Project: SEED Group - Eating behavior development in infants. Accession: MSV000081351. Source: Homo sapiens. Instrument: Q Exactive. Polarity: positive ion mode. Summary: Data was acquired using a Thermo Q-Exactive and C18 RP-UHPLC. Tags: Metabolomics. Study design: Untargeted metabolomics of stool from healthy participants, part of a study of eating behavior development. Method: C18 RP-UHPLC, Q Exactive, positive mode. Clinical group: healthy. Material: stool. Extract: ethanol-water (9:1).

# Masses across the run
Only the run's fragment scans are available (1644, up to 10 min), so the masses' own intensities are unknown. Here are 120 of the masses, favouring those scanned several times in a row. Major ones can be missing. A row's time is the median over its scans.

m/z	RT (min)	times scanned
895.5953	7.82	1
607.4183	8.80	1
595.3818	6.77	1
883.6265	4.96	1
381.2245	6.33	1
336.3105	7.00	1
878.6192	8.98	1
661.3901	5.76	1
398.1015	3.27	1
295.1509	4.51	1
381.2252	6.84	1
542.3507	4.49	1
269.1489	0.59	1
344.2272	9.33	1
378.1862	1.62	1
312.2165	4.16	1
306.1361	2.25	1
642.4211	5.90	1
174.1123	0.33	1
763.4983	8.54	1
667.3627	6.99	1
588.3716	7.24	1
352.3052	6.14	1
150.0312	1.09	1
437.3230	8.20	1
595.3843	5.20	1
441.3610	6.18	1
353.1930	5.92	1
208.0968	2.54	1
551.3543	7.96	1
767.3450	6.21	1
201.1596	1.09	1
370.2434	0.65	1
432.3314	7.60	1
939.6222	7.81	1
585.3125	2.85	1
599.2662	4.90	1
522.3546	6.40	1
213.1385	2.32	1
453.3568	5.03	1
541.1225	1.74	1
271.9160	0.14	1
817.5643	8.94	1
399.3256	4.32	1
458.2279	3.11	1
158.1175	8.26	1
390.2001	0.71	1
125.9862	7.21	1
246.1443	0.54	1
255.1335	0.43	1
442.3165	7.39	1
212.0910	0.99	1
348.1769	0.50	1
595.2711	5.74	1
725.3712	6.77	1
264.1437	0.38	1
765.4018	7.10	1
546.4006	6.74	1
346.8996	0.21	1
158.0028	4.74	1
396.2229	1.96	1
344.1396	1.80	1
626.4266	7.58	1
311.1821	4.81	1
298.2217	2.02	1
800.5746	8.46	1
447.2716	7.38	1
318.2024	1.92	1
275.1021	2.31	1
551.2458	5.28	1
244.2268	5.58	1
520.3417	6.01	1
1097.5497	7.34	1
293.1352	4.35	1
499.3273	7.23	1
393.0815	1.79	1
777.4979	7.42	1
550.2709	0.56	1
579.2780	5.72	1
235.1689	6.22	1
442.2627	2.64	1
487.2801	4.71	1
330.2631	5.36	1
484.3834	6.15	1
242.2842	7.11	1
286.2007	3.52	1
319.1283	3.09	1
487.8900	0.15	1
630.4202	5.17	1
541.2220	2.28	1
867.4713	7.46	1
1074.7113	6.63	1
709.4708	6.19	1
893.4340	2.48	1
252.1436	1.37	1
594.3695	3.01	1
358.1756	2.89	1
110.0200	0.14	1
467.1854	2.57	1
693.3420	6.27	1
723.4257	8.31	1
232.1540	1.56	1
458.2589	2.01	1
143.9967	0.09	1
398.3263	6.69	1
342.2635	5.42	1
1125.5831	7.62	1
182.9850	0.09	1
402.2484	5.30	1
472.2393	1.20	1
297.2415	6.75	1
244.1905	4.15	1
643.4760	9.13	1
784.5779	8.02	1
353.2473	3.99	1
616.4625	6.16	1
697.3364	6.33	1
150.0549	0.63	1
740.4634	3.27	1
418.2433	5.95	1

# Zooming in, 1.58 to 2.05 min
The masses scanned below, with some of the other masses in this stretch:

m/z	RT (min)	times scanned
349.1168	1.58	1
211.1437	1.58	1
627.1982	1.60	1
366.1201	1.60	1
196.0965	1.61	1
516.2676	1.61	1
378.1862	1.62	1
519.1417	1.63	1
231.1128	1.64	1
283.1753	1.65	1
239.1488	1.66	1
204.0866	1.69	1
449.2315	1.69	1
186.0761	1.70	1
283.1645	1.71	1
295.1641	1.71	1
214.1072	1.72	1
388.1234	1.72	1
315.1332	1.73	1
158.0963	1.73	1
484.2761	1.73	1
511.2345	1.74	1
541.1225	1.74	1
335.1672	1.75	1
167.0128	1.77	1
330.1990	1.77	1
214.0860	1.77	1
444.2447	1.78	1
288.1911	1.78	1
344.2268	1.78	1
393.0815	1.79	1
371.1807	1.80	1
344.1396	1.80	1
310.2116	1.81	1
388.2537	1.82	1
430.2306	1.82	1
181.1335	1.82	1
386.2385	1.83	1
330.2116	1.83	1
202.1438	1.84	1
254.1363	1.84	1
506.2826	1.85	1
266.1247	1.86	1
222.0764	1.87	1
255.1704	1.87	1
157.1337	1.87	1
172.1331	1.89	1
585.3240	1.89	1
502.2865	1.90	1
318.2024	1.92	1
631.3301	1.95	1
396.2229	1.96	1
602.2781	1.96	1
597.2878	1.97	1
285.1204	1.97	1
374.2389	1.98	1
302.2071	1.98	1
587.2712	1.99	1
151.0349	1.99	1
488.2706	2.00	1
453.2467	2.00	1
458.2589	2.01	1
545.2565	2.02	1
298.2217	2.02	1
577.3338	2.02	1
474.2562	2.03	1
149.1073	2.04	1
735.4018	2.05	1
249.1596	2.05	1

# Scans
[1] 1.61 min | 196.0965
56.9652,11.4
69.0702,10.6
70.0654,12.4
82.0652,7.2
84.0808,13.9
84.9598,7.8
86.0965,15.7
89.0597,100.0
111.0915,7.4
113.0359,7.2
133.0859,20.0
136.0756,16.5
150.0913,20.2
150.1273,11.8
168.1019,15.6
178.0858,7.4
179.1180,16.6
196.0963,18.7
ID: The ion is C10H14NO3+. Confidence 0.99.
Peaks:
- 196.0963 = C10H14NO3+ (precursor)
- 178.0858 = C10H12NO2+ loss of H2O
- 168.1019 = C9H14NO2+ loss of CO
- 150.0913 = C9H12NO+ loss of CH2O2
- 136.0756 = C8H10NO+ loss of C2H4O2
- 89.0597 = C4H9O2+
- 84.0808 = C5H10N+
- 82.0652 = C5H8N+
- 70.0654 = C4H8N+
- 69.0702 = C5H9+

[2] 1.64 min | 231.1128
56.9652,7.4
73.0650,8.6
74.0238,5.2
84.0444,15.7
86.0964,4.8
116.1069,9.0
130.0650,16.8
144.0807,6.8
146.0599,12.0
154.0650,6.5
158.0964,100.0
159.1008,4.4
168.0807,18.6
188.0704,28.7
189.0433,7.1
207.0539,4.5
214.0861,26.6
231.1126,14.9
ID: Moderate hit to Tetrahydroharman-3-carboxylic acid, CC1NC(C(=O)O)Cc2c1[nH]c1ccccc21; C13H14N2O2 as [M+H]+. The formula is firmer than the structure. Belongs to Harmala alkaloids.
Peaks:
- 231.1126 = C13H15N2O2+ (precursor)
- 214.0861 = C13H12NO2+ loss of NH3
- 188.0704 = C11H10NO2+ loss of C2H5N
- 168.0807 = C12H10N+ loss of CH5NO2
- 158.0964 = C11H12N+ loss of C2H3NO2
- 154.0650 = C11H8N+ loss of C2H7NO2
- 146.0599 = C9H8NO+ loss of C4H7NO
- 144.0807 = C10H10N+ loss of C3H5NO2
- 130.0650 = C9H8N+
- 74.0238 = C2H4NO2+

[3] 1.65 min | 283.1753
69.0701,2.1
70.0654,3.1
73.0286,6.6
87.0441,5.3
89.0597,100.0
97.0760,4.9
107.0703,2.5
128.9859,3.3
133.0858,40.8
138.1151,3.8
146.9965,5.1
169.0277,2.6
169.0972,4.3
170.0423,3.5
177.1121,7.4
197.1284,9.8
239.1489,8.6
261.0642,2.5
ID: Level 3: C12H26O7 | [M+H]+ | Hexaethylene glycol or isomer | O(CCOCCOCCO)CCOCCOCCO. (Organic oxygen compounds / Organooxygen compounds).
Peaks:
- 239.1489 = C10H23O6+ loss of C2H4O
- 177.1121 = C8H17O4+
- 89.0597 = C4H9O2+
- 87.0441 = C4H7O2+

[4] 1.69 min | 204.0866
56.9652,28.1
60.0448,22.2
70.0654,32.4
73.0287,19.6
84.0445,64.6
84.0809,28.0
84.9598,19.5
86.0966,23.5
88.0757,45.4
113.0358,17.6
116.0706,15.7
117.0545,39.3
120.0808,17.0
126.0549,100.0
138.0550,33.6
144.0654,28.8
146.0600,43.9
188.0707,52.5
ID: The ion is C8H14NO5+. Confidence 0.98.
Peaks:
- 144.0654 = C6H10NO3+ loss of C2H4O2
- 138.0550 = C7H8NO2+
- 126.0549 = C6H8NO2+ loss of C2H6O3
- 117.0545 = C5H9O3+ loss of C3H5NO2
- 116.0706 = C5H10NO2+ loss of C3H4O3
- 88.0757 = C4H10NO+
- 86.0966 = C5H12N+
- 84.0809 = C5H10N+
- 84.0445 = C4H6NO+
- 73.0287 = C3H5O2+
- 70.0654 = C4H8N+
- 60.0448 = C2H6NO+
Candidates for C8H13NO5 [M+H]+, with the chance of each:
- CC(=O)NC1C2OCC(O2)C(O)C1O 0.07
- CC1=NC2C(O1)OC(CO)C(O)C2O 0.03
- none of these 0.90

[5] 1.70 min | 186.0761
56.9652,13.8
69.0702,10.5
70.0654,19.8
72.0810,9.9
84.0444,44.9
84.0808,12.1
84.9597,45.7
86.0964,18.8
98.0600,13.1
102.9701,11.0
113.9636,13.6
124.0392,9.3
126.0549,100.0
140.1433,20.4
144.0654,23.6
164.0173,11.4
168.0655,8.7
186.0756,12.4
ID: The ion is C8H12NO4+. Confidence 1.00.
Peaks:
- 186.0756 = C8H12NO4+ (precursor)
- 168.0655 = C8H10NO3+ loss of H2O
- 144.0654 = C6H10NO3+ loss of C2H2O
- 126.0549 = C6H8NO2+ loss of C2H4O2
- 124.0392 = C6H6NO2+ loss of C2H6O2
- 98.0600 = C5H8NO+ loss of C3H4O3
- 86.0964 = C5H12N+ loss of C3O4
- 84.0808 = C5H10N+
- 84.0444 = C4H6NO+
- 72.0810 = C4H10N+
- 70.0654 = C4H8N+
- 69.0702 = C5H9+
Candidates for C8H13NO5 [M+H-H2O]+, with the chance of each:
- CC(=O)NC1C2OCC(O2)C(O)C1O 0.16
- none of these 0.84

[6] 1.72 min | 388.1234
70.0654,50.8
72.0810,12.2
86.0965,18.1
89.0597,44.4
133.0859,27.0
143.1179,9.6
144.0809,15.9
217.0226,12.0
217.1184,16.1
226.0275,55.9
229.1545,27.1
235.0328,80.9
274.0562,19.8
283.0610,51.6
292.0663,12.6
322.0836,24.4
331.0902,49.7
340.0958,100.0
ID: By mass alone: 144.0809 C10H10N+, 143.1179 C7H15N2O+, 89.0597 C4H9O2+, 86.0965 C5H12N+, 72.0810 C4H10N+, 70.0654 C4H8N+. Often a marker: 89.0597 (polyethylene glycol unit), 86.0965 (leucine or isoleucine immonium), 70.0654 (proline immonium); isomers are possible. Formula: undetermined. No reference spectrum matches.

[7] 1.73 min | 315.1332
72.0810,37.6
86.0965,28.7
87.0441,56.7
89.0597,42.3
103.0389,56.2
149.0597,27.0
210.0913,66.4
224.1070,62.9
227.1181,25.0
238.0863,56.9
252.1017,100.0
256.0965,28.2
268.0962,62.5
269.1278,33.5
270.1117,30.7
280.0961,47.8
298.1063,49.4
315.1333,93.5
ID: Ion formula probably C17H19N2O4+. Confidence 0.63.
Peaks:
- 315.1333 = C17H19N2O4+ (precursor)
- 298.1063 = C17H16NO4+ loss of NH3
- 280.0961 = C17H14NO3+ loss of H2O + NH3
- 270.1117 = C16H16NO3+ loss of CH3NO
- 269.1278 = C16H17N2O2+ loss of CH2O2
- 268.0962 = C16H14NO3+ loss of CH5NO
- 256.0965 = C15H14NO3+ loss of C2H5NO
- 252.1017 = C16H14NO2+ loss of CH5NO2
- 238.0863 = C15H12NO2+ loss of C2H7NO2
- 227.1181 = C14H15N2O+ loss of C3H4O3
- 224.1070 = C15H14NO+ loss of C2H5NO3
- 210.0913 = C14H12NO+
- 149.0597 = C9H9O2+
- 103.0389 = C4H7O3+
- 87.0441 = C4H7O2+
- 86.0965 = C5H12N+
- 72.0810 = C4H10N+

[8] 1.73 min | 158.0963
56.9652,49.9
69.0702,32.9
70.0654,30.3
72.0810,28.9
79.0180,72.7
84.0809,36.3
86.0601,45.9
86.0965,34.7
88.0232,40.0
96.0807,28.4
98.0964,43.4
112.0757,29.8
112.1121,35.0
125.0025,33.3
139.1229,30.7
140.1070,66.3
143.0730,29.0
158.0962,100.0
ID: Ion formula probably C11H12N+. A better scan would help confirm this. Much of the strong signal is not assigned to this ion.

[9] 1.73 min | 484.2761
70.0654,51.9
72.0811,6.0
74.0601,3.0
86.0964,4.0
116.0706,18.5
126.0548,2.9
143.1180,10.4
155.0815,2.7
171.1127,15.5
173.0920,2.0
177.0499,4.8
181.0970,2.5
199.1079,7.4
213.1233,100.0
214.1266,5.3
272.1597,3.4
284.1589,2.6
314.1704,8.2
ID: C22H38N5O7+; most likely C22H37N5O7 as [M+H]+. No structure assigned. Confidence 1.00. Class: Polypeptides.
Peaks:
- 314.1704 = C14H24N3O5+
- 213.1233 = C10H17N2O3+
- 199.1079 = C9H15N2O3+
- 177.0499 = C5H9N2O5+
- 171.1127 = C8H15N2O2+
- 143.1180 = C7H15N2O+
- 116.0706 = C5H10NO2+
- 72.0811 = C4H10N+
- 70.0654 = C4H8N+
Candidates for C22H37N5O7 [M+H]+, with the chance of each:
- CC(N)C(=O)NC(C(=O)NC(C(=O)N1CCCC1C(=O)N1CCCC1C(=O)O)C(C)O)C(C)C (in silico) 0.16
- none of these 0.84

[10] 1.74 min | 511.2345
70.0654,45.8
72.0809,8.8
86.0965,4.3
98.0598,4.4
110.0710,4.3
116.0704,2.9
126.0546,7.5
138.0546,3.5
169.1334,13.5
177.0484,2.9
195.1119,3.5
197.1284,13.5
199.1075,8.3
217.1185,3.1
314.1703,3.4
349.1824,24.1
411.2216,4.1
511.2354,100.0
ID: Mass differences fit C6H10O5 to 349.1824. By mass alone: 169.1334 C9H17N2O+, 138.0546 C7H8NO2+, 126.0546 C6H8NO2+, 116.0704 C5H10NO2+, 110.0710 C5H8N3+, 98.0598 C5H8NO+, 86.0965 C5H12N+, 72.0809 C4H10N+, 70.0654 C4H8N+. Often a marker: 70.0654 (proline immonium); isomers are possible. Formula: undetermined. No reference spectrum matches.

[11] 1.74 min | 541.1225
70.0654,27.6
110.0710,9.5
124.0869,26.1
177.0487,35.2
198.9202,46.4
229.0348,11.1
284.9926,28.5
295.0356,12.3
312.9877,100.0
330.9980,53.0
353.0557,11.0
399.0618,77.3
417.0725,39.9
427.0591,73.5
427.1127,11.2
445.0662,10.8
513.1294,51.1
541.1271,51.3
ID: Mass differences fit CO to 513.1294. By mass alone: 124.0869 C6H10N3+, 110.0710 C5H8N3+, 70.0654 C4H8N+. Often a marker: 70.0654 (proline immonium); isomers are possible. Tentative formulas, best first: C21H25N4O11S+ 0.24. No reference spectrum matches.

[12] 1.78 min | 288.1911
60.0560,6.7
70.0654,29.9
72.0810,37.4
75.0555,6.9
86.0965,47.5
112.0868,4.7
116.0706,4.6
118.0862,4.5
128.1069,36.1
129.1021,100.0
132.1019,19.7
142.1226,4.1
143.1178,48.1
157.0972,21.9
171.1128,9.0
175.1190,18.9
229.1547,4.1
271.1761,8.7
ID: C13H26N3O4+; most likely C13H25N3O4 as [M+H]+. No structure assigned. Confidence 0.97.
Peaks:
- 229.1547 = C11H21N2O3+ loss of C2H5NO
- 171.1128 = C8H15N2O2+
- 157.0972 = C7H13N2O2+
- 143.1178 = C7H15N2O+
- 142.1226 = C8H16NO+
- 132.1019 = C6H14NO2+
- 129.1021 = C6H13N2O+
- 128.1069 = C7H14NO+
- 118.0862 = C5H12NO2+
- 116.0706 = C5H10NO2+
- 112.0868 = C5H10N3+
- 86.0965 = C5H12N+
- 75.0555 = C2H7N2O+
- 72.0810 = C4H10N+
- 70.0654 = C4H8N+
Candidates for C13H25N3O4 [M+H]+, with the chance of each:
- Gly-Ile-Val, CCC(C)C(NC(=O)CN)C(=O)NC(C(=O)O)C(C)C 0.07
- Gly-Val-Ile, CCC(C)C(NC(=O)C(NC(=O)CN)C(C)C)C(=O)O 0.06
- none of these 0.87

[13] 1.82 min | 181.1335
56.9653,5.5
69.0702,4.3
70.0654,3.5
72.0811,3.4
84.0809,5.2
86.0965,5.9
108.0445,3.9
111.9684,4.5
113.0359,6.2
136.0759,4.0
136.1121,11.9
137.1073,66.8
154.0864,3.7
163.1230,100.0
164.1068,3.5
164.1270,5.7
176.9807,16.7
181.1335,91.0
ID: The ion is C10H17N2O+. Confidence 0.99.
Peaks:
- 181.1335 = C10H17N2O+ (precursor)
- 163.1230 = C10H15N2+ loss of H2O
- 137.1073 = C8H13N2+ loss of C2H4O
- 136.1121 = C9H14N+ loss of CH3NO
- 136.0759 = C8H10NO+ loss of C2H7N
- 86.0965 = C5H12N+ loss of C5H5NO
- 84.0809 = C5H10N+ loss of C5H7NO
- 69.0702 = C5H9+

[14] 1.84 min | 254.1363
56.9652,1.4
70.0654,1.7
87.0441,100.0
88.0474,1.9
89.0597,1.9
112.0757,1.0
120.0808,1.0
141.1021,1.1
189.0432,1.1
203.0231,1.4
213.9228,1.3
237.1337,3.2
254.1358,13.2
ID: Ion formula probably C11H21NNaO4+. Another ion of the same compound would help confirm this. Confidence 0.88.
Peaks:
- 254.1358 = C11H21NNaO4+ (precursor)
- 87.0441 = C4H7O2+

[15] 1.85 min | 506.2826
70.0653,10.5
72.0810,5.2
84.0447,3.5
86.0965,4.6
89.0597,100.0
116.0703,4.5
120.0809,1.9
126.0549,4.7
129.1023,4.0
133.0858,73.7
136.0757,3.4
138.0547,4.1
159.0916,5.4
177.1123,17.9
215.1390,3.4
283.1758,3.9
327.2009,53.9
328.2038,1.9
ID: C20H44NO13+; most likely C20H40O13 as [M+NH4]+. No structure assigned. Confidence 0.94. Class: Organooxygen compounds.
Peaks:
- 327.2009 = C14H31O8+
- 177.1123 = C8H17O4+
- 89.0597 = C4H9O2+
Candidates for C20H40O13 [M+NH4]+, with the chance of each:
- OCCOCCOCCOCCOCCOCCOCCOC1OC(CO)C(O)C(O)C1O (in silico) 0.20
- none of these 0.80

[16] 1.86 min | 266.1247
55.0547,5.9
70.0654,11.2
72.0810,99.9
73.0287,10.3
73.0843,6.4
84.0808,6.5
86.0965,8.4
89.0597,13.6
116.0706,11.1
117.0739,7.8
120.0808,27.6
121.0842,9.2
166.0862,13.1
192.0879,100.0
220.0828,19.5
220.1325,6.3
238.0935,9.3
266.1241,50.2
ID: Mass differences fit C2H6O to 220.0828. By mass alone: 120.0808 C8H10N+, 116.0706 C5H10NO2+, 89.0597 C4H9O2+, 86.0965 C5H12N+, 84.0808 C5H10N+, 73.0287 C3H5O2+, 72.0810 C4H10N+, 70.0654 C4H8N+, 55.0547 C4H7+. Often a marker: 120.0808 (phenylalanine immonium); isomers are possible. Formula: undetermined. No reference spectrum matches.

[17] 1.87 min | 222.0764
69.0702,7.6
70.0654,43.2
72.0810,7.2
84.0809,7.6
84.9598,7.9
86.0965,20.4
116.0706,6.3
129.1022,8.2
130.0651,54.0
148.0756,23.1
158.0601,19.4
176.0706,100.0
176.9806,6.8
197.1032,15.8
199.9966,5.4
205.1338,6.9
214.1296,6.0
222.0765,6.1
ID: Ion formula probably C11H12NO4+. Confidence 0.83.
Peaks:
- 222.0765 = C11H12NO4+ (precursor)
- 176.0706 = C10H10NO2+ loss of CH2O2
- 158.0601 = C10H8NO+ loss of CH2O2 + H2O
- 148.0756 = C9H10NO+ loss of C2H2O3
- 130.0651 = C9H8N+ loss of C2H4O4
- 70.0654 = C4H8N+
- 69.0702 = C5H9+

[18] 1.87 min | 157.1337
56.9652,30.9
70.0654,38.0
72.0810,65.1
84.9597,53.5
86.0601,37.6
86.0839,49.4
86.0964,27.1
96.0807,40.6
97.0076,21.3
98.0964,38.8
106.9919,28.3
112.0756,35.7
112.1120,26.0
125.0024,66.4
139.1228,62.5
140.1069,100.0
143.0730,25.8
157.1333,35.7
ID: C8H17N2O+; most likely C8H16N2O as [M+H]+. No structure assigned. Confidence 0.79.
Peaks:
- 157.1333 = C8H17N2O+ (precursor)
- 140.1069 = C8H14NO+ loss of NH3
- 139.1228 = C8H15N2+ loss of H2O
- 112.1120 = C7H14N+ loss of CH3NO
- 112.0756 = C6H10NO+ loss of C2H7N
- 98.0964 = C6H12N+ loss of C2H5NO
- 96.0807 = C6H10N+ loss of C2H7NO
- 86.0964 = C5H12N+ loss of C3H5NO
- 86.0601 = C4H8NO+ loss of C4H9N
- 72.0810 = C4H10N+ loss of C4H7NO
- 70.0654 = C4H8N+ loss of C4H9NO

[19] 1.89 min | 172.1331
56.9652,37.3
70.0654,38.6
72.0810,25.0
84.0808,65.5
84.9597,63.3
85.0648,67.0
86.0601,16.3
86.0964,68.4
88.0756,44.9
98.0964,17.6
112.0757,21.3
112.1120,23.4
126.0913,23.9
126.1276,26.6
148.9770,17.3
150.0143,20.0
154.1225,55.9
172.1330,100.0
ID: C9H18NO2+; most likely C9H17NO2 as [M+H]+. No structure assigned. Confidence 0.80.
Peaks:
- 172.1330 = C9H18NO2+ (precursor)
- 154.1225 = C9H16NO+ loss of H2O
- 126.1276 = C8H16N+ loss of CH2O2
- 126.0913 = C7H12NO+ loss of C2H6O
- 112.1120 = C7H14N+ loss of C2H4O2
- 112.0757 = C6H10NO+ loss of C3H8O
- 98.0964 = C6H12N+ loss of C3H6O2
- 88.0756 = C4H10NO+ loss of C5H8O
- 86.0964 = C5H12N+ loss of C4H6O2
- 86.0601 = C4H8NO+ loss of C5H10O
- 85.0648 = C5H9O+ loss of C4H9NO
- 84.0808 = C5H10N+ loss of C4H8O2
- 72.0810 = C4H10N+
- 70.0654 = C4H8N+

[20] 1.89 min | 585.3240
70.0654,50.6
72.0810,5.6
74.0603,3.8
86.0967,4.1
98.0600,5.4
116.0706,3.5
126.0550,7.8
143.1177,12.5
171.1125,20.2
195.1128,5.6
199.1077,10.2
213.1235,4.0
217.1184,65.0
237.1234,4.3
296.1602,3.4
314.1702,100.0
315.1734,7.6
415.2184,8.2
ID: C26H45N6O9+; most likely C26H44N6O9 as [M+H]+. No structure assigned. Confidence 0.99. Class: Polypeptides.
Peaks:
- 415.2184 = C18H31N4O7+
- 314.1702 = C14H24N3O5+
- 237.1234 = C12H17N2O3+
- 217.1184 = C9H17N2O4+
- 213.1235 = C10H17N2O3+
- 199.1077 = C9H15N2O3+
- 195.1128 = C10H15N2O2+
- 171.1125 = C8H15N2O2+
- 143.1177 = C7H15N2O+
- 126.0550 = C6H8NO2+
- 98.0600 = C5H8NO+
- 86.0967 = C5H12N+
- 72.0810 = C4H10N+
- 70.0654 = C4H8N+

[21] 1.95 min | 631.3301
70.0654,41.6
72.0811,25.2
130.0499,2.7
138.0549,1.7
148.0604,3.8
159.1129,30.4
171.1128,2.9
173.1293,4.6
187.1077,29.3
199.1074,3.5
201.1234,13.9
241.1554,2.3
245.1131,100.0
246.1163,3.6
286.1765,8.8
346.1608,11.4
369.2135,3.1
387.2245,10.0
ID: C27H47N6O11+; most likely C27H46N6O11 as [M+H]+. No structure assigned. Confidence 0.99.
Peaks:
- 387.2245 = C17H31N4O6+
- 346.1608 = C14H24N3O7+
- 286.1765 = C13H24N3O4+
- 245.1131 = C10H17N2O5+
- 201.1234 = C9H17N2O3+
- 187.1077 = C8H15N2O3+
- 173.1293 = C8H17N2O2+
- 159.1129 = C7H15N2O2+
- 72.0811 = C4H10N+
- 70.0654 = C4H8N+

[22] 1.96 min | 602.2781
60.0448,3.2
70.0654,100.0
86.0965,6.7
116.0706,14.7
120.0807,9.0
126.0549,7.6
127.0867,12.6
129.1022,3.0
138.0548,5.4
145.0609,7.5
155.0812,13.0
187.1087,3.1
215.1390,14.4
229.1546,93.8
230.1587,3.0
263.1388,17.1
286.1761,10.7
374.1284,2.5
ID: The ion is C24H40N7O11+. Confidence 0.98. Class: Polypeptides.
Peaks:
- 286.1761 = C13H24N3O4+
- 263.1388 = C14H19N2O3+
- 229.1546 = C11H21N2O3+
- 215.1390 = C10H19N2O3+
- 155.0812 = C7H11N2O2+
- 145.0609 = C5H9N2O3+
- 138.0548 = C7H8NO2+
- 127.0867 = C6H11N2O+
- 126.0549 = C6H8NO2+
- 120.0807 = C8H10N+
- 116.0706 = C5H10NO2+
- 86.0965 = C5H12N+
- 70.0654 = C4H8N+

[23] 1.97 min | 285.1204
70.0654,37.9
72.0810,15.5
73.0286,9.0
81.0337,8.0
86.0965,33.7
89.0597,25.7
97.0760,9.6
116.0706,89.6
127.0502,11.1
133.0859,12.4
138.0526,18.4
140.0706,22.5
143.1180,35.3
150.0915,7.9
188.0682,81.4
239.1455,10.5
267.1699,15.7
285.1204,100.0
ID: Ion formula probably C14H18N2NaO3+. Confidence 0.80. Class: Carboxylic acids and derivatives.
Peaks:
- 285.1204 = C14H18N2NaO3+ (precursor)
- 188.0682 = C9H11NNaO2+ loss of C5H7NO
- 150.0915 = C9H12NO+
- 143.1180 = C7H15N2O+
- 140.0706 = C7H10NO2+
- 138.0526 = C5H9NNaO2+
- 127.0502 = C5H7N2O2+
- 116.0706 = C5H10NO2+
- 97.0760 = C5H9N2+
- 86.0965 = C5H12N+
- 81.0337 = C5H5O+
- 73.0286 = C3H5O2+
- 72.0810 = C4H10N+
- 70.0654 = C4H8N+
Candidates for C14H18N2O3 [M+Na]+, with the chance of each:
- Prolylyphenylalanine, O=C(O)C(Cc1ccccc1)NC(=O)C1CCCN1 0.19
- none of these 0.81

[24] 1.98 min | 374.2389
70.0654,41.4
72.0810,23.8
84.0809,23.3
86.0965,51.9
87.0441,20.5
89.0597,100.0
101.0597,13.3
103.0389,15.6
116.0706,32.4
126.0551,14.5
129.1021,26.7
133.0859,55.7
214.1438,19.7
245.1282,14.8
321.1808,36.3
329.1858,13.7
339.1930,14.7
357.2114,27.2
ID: The ion is C15H36NO9+. Confidence 0.99.
Peaks:
- 357.2114 = C15H33O9+ loss of NH3
- 103.0389 = C4H7O3+
- 101.0597 = C5H9O2+
- 89.0597 = C4H9O2+
- 87.0441 = C4H7O2+

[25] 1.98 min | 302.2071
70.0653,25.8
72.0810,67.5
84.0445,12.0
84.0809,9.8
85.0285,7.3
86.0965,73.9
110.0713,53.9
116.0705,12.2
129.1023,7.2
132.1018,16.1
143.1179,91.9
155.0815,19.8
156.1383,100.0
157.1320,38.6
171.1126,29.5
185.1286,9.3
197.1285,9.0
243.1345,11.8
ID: C14H28N3O4+; most likely C14H27N3O4 as [M+H]+. No structure assigned. Confidence 0.80.
Peaks:
- 243.1345 = C11H19N2O4+ loss of C3H9N
- 197.1285 = C10H17N2O2+
- 185.1286 = C9H17N2O2+
- 171.1126 = C8H15N2O2+
- 156.1383 = C9H18NO+
- 155.0815 = C7H11N2O2+
- 143.1179 = C7H15N2O+
- 132.1018 = C6H14NO2+
- 129.1023 = C6H13N2O+
- 116.0705 = C5H10NO2+
- 110.0713 = C5H8N3+
- 86.0965 = C5H12N+
- 85.0285 = C4H5O2+
- 84.0809 = C5H10N+
- 84.0445 = C4H6NO+
- 72.0810 = C4H10N+
- 70.0653 = C4H8N+
Candidates for C14H27N3O4 [M+H]+, with the chance of each:
- Val-Ala-Leu, CC(C)CC(NC(=O)C(C)NC(=O)C(N)C(C)C)C(=O)O 0.10
- Ala-Val-Leu, CC(C)CC(NC(=O)C(NC(=O)C(C)N)C(C)C)C(=O)O 0.08
- Ala-Val-Ile, CCC(C)C(NC(=O)C(NC(=O)C(C)N)C(C)C)C(=O)O 0.06
- Gly-Ile-Ile, CCC(C)C(NC(=O)C(NC(=O)CN)C(C)CC)C(=O)O 0.05
- Gly-Leu-Ile, CCC(C)C(NC(=O)C(CC(C)C)NC(=O)CN)C(=O)O 0.05
- none of these 0.66

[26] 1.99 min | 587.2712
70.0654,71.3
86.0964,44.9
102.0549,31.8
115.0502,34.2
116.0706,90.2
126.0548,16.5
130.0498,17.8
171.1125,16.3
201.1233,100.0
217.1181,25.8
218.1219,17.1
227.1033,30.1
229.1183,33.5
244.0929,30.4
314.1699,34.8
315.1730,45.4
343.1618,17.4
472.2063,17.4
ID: By mass alone: 171.1125 C8H15N2O2+, 130.0498 C5H8NO3+, 126.0548 C6H8NO2+, 116.0706 C5H10NO2+, 115.0502 C4H7N2O2+, 102.0549 C4H8NO2+, 86.0964 C5H12N+, 70.0654 C4H8N+. Often a marker: 86.0964 (leucine or isoleucine immonium), 70.0654 (proline immonium); isomers are possible. Formula: undetermined. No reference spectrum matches.

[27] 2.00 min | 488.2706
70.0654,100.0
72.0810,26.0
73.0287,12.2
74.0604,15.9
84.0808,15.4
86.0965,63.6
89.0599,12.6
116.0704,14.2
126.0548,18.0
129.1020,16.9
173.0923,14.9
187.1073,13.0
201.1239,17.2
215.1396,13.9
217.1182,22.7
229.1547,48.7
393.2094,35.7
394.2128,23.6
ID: By mass alone: 173.0923 C7H13N2O3+, 129.1020 C6H13N2O+, 126.0548 C6H8NO2+, 116.0704 C5H10NO2+, 89.0599 C4H9O2+, 86.0965 C5H12N+, 84.0808 C5H10N+, 74.0604 C3H8NO+, 73.0287 C3H5O2+, 72.0810 C4H10N+, 70.0654 C4H8N+. Often a marker: 86.0965 (leucine or isoleucine immonium), 84.0808 (lysine or pipecolate immonium), 70.0654 (proline immonium); isomers are possible. Tentative formulas, best first: C21H38N5O8+ 0.16. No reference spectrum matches.

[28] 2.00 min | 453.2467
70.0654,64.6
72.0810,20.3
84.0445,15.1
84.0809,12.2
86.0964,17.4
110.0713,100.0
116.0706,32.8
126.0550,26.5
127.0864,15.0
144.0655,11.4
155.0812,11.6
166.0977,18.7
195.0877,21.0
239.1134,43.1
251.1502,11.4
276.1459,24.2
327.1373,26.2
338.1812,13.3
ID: By mass alone: 155.0812 C7H11N2O2+, 144.0655 C6H10NO3+, 127.0864 C6H11N2O+, 126.0550 C6H8NO2+, 116.0706 C5H10NO2+, 110.0713 C5H8N3+, 86.0964 C5H12N+, 84.0809 C5H10N+, 84.0445 C4H6NO+, 72.0810 C4H10N+, 70.0654 C4H8N+. Often a marker: 110.0713 (histidine immonium), 86.0964 (leucine or isoleucine immonium), 84.0445 (glutamate or glutamine fragment); isomers are possible. Tentative formulas, best first: C20H33N6O6+ 0.10. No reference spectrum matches.

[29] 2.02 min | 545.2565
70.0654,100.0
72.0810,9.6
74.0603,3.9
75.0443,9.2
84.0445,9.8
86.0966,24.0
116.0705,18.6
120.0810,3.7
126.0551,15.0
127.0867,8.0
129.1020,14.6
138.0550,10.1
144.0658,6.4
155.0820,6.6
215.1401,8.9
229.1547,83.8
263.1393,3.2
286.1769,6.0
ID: By mass alone: 155.0820 C7H11N2O2+, 144.0658 C6H10NO3+, 138.0550 C7H8NO2+, 129.1020 C6H13N2O+, 127.0867 C6H11N2O+, 126.0551 C6H8NO2+, 116.0705 C5H10NO2+, 86.0966 C5H12N+, 84.0445 C4H6NO+, 75.0443 C3H7O2+, 72.0810 C4H10N+, 70.0654 C4H8N+. Often a marker: 86.0966 (leucine or isoleucine immonium), 70.0654 (proline immonium); isomers are possible. Tentative formulas, best first: C22H37N6O10+ 0.08. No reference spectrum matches.

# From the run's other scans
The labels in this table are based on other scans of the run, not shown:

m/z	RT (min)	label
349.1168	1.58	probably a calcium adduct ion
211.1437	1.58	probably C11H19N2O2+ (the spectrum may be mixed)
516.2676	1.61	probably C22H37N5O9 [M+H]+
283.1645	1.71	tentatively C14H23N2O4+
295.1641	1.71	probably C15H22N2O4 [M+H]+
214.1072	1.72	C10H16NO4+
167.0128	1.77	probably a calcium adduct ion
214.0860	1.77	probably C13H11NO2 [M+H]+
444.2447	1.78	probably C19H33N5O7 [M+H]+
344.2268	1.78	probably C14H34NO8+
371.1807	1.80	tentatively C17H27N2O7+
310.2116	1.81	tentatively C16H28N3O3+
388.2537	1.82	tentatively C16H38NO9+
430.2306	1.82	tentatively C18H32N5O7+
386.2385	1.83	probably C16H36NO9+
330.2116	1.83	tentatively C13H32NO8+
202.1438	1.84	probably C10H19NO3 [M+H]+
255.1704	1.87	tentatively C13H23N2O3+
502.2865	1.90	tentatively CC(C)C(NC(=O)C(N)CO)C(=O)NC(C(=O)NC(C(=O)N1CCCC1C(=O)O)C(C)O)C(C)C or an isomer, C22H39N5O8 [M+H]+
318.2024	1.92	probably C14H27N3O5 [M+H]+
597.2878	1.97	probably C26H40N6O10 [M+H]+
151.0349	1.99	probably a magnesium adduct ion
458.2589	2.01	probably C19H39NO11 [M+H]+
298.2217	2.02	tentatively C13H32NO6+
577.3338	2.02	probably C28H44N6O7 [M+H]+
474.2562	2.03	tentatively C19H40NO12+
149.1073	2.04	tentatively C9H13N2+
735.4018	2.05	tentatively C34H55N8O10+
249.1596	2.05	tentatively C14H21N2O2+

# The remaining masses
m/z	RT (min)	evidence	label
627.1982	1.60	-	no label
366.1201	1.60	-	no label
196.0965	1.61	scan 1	C10H14NO3+
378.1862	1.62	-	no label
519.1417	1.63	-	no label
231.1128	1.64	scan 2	tentatively Tetrahydroharman-3-carboxylic acid or an isomer, C13H14N2O2 [M+H]+
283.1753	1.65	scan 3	tentatively Hexaethylene glycol or an isomer, C12H26O7 [M+H]+, usually a lab contaminant
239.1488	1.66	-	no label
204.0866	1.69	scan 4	C8H14NO5+
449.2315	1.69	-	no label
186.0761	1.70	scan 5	C8H12NO4+
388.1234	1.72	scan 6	no label
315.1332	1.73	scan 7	tentatively C17H19N2O4+
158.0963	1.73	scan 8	tentatively C11H12N+ (the spectrum may be mixed)
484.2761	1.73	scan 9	probably C22H37N5O7 [M+H]+
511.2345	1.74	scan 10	no label
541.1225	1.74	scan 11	no label
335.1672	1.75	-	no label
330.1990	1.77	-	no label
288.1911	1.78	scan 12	probably C13H25N3O4 [M+H]+
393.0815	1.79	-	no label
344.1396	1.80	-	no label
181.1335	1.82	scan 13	C10H17N2O+
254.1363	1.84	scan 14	tentatively C11H21NNaO4+
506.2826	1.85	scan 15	probably C20H40O13 [M+NH4]+
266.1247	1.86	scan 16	no label
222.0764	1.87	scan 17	tentatively C11H12NO4+
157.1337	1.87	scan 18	probably C8H16N2O [M+H]+
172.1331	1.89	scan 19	probably C9H17NO2 [M+H]+
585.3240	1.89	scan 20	probably C26H44N6O9 [M+H]+
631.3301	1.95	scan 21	probably C27H46N6O11 [M+H]+
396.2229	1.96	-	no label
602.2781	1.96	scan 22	C24H40N7O11+
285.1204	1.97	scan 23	tentatively C14H18N2NaO3+
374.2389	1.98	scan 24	C15H36NO9+
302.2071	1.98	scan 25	probably C14H27N3O4 [M+H]+
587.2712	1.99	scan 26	no label
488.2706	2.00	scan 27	no label
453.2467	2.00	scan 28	no label
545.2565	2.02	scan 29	no label